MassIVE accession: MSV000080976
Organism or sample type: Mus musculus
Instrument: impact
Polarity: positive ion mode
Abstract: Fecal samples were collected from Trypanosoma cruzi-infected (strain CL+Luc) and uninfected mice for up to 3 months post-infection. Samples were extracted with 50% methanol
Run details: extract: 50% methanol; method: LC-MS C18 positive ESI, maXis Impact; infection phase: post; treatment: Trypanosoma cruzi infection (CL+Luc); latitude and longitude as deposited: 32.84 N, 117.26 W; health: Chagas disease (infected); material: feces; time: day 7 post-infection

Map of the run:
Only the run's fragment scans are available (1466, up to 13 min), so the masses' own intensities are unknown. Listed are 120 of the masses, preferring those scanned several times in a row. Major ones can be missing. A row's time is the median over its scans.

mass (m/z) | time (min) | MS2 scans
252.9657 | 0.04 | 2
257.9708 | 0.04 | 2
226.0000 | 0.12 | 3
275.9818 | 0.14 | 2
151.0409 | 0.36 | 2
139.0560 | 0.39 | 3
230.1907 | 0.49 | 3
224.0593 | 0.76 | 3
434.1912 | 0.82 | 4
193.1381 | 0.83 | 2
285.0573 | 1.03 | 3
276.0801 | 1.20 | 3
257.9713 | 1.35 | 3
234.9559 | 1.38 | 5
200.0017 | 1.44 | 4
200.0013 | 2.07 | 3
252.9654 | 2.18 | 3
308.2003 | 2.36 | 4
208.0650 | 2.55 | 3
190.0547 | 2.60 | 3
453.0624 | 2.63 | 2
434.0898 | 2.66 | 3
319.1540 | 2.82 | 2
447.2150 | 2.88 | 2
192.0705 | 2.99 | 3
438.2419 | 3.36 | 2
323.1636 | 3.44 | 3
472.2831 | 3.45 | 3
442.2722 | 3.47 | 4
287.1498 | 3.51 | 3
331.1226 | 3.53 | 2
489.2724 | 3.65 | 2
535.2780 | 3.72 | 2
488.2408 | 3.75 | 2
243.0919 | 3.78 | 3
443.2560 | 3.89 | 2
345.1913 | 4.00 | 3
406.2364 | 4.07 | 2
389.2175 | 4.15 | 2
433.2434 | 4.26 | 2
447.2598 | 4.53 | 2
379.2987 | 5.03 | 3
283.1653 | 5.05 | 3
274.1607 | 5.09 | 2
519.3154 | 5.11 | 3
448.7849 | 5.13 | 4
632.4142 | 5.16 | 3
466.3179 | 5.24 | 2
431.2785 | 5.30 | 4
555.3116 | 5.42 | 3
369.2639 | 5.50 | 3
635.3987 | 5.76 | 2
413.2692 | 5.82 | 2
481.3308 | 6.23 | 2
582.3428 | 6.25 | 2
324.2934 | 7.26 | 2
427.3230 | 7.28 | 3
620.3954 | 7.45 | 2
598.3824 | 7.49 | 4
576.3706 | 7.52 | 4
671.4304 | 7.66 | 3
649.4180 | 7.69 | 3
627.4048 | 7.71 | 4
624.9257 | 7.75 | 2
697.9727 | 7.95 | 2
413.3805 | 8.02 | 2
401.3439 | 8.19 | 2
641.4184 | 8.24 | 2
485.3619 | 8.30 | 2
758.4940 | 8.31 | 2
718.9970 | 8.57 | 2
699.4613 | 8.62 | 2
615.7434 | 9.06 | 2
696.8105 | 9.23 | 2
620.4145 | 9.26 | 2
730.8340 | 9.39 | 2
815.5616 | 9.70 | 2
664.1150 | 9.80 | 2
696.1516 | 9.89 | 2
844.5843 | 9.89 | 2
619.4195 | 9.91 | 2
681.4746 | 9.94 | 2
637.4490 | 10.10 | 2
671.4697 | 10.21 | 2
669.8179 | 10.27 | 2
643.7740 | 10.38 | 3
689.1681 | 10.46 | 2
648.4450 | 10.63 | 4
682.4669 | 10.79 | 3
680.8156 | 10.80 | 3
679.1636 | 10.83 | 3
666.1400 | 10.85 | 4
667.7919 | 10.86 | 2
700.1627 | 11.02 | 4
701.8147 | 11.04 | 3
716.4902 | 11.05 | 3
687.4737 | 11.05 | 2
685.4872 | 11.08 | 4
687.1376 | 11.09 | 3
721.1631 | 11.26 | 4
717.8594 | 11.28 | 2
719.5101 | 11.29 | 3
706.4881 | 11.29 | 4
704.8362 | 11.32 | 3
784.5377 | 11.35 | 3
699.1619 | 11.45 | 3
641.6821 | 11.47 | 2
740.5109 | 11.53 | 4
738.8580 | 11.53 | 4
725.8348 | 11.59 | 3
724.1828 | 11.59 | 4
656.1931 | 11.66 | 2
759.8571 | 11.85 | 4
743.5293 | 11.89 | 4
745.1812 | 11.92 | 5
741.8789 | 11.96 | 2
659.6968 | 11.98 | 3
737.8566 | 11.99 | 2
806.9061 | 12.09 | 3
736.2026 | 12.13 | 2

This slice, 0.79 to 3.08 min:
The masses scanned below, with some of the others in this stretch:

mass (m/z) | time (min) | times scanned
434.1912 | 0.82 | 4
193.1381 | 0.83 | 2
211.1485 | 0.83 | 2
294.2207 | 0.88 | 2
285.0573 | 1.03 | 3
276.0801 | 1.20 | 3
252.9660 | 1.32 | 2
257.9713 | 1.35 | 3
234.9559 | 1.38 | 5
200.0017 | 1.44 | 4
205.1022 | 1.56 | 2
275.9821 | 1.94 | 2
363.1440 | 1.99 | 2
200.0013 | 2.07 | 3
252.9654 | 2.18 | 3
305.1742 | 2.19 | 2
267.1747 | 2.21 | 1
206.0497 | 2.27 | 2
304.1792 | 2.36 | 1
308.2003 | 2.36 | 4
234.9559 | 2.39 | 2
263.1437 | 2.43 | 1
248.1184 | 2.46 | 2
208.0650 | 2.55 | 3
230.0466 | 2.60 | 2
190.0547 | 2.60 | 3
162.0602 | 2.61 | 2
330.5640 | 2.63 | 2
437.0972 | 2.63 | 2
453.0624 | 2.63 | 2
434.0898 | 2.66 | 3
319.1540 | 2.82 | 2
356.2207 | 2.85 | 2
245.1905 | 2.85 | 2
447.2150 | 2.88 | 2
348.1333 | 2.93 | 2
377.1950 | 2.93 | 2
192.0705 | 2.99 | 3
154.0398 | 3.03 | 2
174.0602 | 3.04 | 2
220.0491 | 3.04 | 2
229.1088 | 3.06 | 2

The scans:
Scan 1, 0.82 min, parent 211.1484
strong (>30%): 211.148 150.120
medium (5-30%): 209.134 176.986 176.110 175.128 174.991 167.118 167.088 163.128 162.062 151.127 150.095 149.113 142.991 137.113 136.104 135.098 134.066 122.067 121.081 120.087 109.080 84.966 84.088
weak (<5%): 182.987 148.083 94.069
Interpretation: Mass differences fit H2O + NH3 to 176.110, C2H4O2 to 151.127.

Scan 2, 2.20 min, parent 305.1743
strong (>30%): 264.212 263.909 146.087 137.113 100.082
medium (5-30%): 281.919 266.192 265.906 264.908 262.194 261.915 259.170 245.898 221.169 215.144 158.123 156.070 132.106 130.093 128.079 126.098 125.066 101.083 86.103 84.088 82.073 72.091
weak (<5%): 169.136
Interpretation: Ion formula probably C13H25N2O6+. This scan alone may not settle the call. Some main peaks are unassigned, so the spectrum may be mixed.

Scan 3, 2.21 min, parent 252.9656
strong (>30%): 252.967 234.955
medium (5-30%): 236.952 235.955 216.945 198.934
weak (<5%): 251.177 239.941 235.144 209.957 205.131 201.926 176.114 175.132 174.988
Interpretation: Likely inorganic or metal-containing ion. (p = 0.80)

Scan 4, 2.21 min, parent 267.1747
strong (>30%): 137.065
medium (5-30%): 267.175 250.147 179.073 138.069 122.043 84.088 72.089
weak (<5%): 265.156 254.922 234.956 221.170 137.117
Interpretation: Mass differences fit NH3 to 250.147. Tentative formulas, best first: C11H27N2O3S+, score 0.35.

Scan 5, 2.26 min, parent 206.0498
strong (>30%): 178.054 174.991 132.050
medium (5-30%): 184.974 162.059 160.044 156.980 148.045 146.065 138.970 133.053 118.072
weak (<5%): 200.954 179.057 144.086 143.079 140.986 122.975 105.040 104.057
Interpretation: Mass differences fit CO to 178.054, CH2O2 to 160.044, C2H2O3 to 132.050.

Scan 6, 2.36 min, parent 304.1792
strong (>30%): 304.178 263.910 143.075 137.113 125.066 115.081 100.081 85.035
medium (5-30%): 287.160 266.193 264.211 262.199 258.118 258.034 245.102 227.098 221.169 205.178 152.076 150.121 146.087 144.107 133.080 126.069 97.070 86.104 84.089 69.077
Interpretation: The ion is C14H26NO6+. Some main peaks are unassigned, so the spectrum may be mixed.

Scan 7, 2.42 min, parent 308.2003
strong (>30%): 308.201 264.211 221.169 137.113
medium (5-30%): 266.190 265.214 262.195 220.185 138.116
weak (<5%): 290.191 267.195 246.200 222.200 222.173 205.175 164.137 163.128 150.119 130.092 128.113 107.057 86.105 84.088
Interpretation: Ion formula probably C16H26N3O3+. This scan alone may not settle the call.

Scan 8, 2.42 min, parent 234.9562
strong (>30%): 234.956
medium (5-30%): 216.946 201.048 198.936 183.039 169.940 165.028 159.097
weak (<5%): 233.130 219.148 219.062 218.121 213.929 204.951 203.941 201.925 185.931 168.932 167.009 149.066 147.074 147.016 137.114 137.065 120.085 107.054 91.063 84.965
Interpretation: Likely inorganic or metal-containing ion. This scan alone may not settle the call. (p = 0.75)

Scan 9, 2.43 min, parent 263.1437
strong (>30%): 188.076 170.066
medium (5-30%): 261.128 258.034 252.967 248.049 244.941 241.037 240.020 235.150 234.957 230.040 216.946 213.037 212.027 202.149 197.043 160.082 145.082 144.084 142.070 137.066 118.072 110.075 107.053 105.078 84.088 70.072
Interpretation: Tentative formulas, best first: C11H23N2O3S+, score 0.21.

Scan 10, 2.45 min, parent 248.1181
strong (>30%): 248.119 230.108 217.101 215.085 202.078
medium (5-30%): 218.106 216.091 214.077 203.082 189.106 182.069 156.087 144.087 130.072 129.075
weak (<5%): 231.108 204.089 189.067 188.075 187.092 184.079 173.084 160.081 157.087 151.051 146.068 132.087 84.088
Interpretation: Mass differences fit H2O to 230.108, C2H6O to 202.078.

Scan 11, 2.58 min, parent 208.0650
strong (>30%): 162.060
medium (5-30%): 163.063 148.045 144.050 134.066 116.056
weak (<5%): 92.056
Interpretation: Likely formula C7H13NO4S ([M+H]+, ion C7H14NO4S+). (p = 0.89). Class: Carboxylic acids and derivatives. This scan alone may not settle the call.
Peak assignments: 162.060: C6H12NO2S+ loss of CH2O2; 148.045: C5H10NO2S+ loss of C2H4O2; 144.050: C6H10NOS+ loss of CH2O2 + H2O

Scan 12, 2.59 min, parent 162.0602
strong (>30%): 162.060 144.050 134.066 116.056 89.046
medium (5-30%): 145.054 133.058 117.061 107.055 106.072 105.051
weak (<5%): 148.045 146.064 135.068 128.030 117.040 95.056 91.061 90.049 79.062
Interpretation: The ion is C6H12NO2S+. This scan alone may not settle the call.

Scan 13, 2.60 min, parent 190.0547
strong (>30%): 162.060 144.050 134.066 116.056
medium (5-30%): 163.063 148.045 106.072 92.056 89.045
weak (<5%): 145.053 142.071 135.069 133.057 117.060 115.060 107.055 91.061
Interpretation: Comes out with scan 11, and the two masses fit one molecule, C7H13NO4S, as [M+H]+ there and [M+H-H2O]+ here. So this ion is probably C7H12NO3S+.
Peak assignments: 162.060: C6H12NO2S+ loss of CO; 148.045: C5H10NO2S+ loss of C2H2O; 134.066: C5H12NOS+ loss of C2O2
Chance of each structure for C7H11NO3S [M+H]+: CC(NC1CCSC1=O)C(=O)O 0.10; CC1(C)SCC(C(=O)O)N1C=O 0.09; 3-[formyl(methyl)amino]thiolane-3-carboxylic acid, CN(C=O)C1(C(=O)O)CCSC1 0.04; 3-formyl-5,5-dimethyl-1,3-thiazolidine-4-carboxylic acid, CC1(C)SCN(C=O)C1C(=O)O 0.03; 6,6-dimethyl-5-oxothiomorpholine-3-carboxylic acid, CC1(C)SCC(C(=O)O)NC1=O 0.03; something else 0.71

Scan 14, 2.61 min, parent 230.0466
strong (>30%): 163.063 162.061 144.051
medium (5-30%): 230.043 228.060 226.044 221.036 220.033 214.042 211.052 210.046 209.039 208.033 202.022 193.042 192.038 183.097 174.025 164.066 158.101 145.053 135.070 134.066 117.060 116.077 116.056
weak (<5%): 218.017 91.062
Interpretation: Appears at about the same time as scan 11, and together they fit one molecule, C7H13NO4S, as [M+H]+ there and [M+Na]+ here. So this ion is probably C7H13NNaO4S+.

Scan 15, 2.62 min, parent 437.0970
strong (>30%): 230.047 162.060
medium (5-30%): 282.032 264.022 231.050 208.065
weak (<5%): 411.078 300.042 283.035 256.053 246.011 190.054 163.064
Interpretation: Ion formula probably C20H18N2NaO8+. (p = 0.87).
Peak assignments: 230.047: C12H8NO4+

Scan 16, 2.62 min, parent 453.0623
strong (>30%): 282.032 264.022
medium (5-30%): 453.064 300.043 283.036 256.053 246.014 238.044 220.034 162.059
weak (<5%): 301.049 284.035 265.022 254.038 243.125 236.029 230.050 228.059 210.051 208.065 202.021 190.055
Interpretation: Tentative formulas, best first: C18H17N2O10S+, score 0.18.

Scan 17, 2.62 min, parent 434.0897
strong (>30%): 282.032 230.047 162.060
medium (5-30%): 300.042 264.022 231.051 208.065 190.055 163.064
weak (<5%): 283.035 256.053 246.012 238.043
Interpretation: Tentative formulas, best first: C15H20N3O10S+, score 0.19.

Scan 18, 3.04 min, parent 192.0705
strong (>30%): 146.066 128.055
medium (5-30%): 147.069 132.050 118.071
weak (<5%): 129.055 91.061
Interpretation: Mass differences fit CH2O2 to 146.066, C2H4O2 to 132.050, CH2O2 + H2O to 128.055.

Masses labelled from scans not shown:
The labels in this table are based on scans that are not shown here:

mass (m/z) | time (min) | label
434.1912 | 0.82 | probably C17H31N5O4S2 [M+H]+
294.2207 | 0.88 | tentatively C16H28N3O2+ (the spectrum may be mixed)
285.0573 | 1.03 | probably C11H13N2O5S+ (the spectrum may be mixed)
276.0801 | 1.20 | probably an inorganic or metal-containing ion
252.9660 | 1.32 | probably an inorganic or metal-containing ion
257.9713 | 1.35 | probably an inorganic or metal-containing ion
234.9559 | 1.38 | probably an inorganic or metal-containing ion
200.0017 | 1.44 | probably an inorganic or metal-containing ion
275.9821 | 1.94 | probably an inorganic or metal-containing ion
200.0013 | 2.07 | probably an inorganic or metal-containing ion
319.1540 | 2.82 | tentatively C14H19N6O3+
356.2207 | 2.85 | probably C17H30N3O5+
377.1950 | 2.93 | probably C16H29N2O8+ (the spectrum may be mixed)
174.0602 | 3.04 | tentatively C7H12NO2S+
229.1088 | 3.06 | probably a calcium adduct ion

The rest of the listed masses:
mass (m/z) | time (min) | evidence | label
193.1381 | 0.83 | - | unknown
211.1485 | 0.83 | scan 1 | unknown
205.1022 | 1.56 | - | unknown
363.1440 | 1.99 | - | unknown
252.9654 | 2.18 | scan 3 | probably an inorganic or metal-containing ion
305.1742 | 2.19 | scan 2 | tentatively C13H25N2O6+ (the spectrum may be mixed)
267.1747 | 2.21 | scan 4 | unknown
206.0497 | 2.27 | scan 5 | unknown
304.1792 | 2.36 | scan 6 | probably C14H26NO6+ (the spectrum may be mixed)
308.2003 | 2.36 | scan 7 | tentatively C16H26N3O3+
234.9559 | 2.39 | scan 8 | probably an inorganic or metal-containing ion
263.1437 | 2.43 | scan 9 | unknown
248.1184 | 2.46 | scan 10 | unknown
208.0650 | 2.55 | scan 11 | probably C7H13NO4S [M+H]+
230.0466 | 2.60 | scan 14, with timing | probably [M+Na]+ of the molecule that gives 208.0650 (C7H13NO4S)
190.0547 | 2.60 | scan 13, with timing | probably [M+H-H2O]+ of the molecule that gives 208.0650 (C7H13NO4S)
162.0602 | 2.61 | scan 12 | probably C6H12NO2S+
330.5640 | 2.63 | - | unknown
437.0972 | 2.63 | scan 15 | tentatively C20H18N2NaO8+
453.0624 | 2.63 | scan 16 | unknown
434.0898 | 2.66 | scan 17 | unknown
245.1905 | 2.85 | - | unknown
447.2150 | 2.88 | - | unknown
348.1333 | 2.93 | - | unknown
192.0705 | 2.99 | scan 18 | unknown
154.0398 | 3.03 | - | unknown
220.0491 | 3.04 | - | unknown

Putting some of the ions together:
- At 2.55 min, 3 masses probably come from one molecule, C7H13NO4S: 208.0650 [M+H]+, 230.0466 [M+Na]+ and 190.0547 [M+H-H2O]+.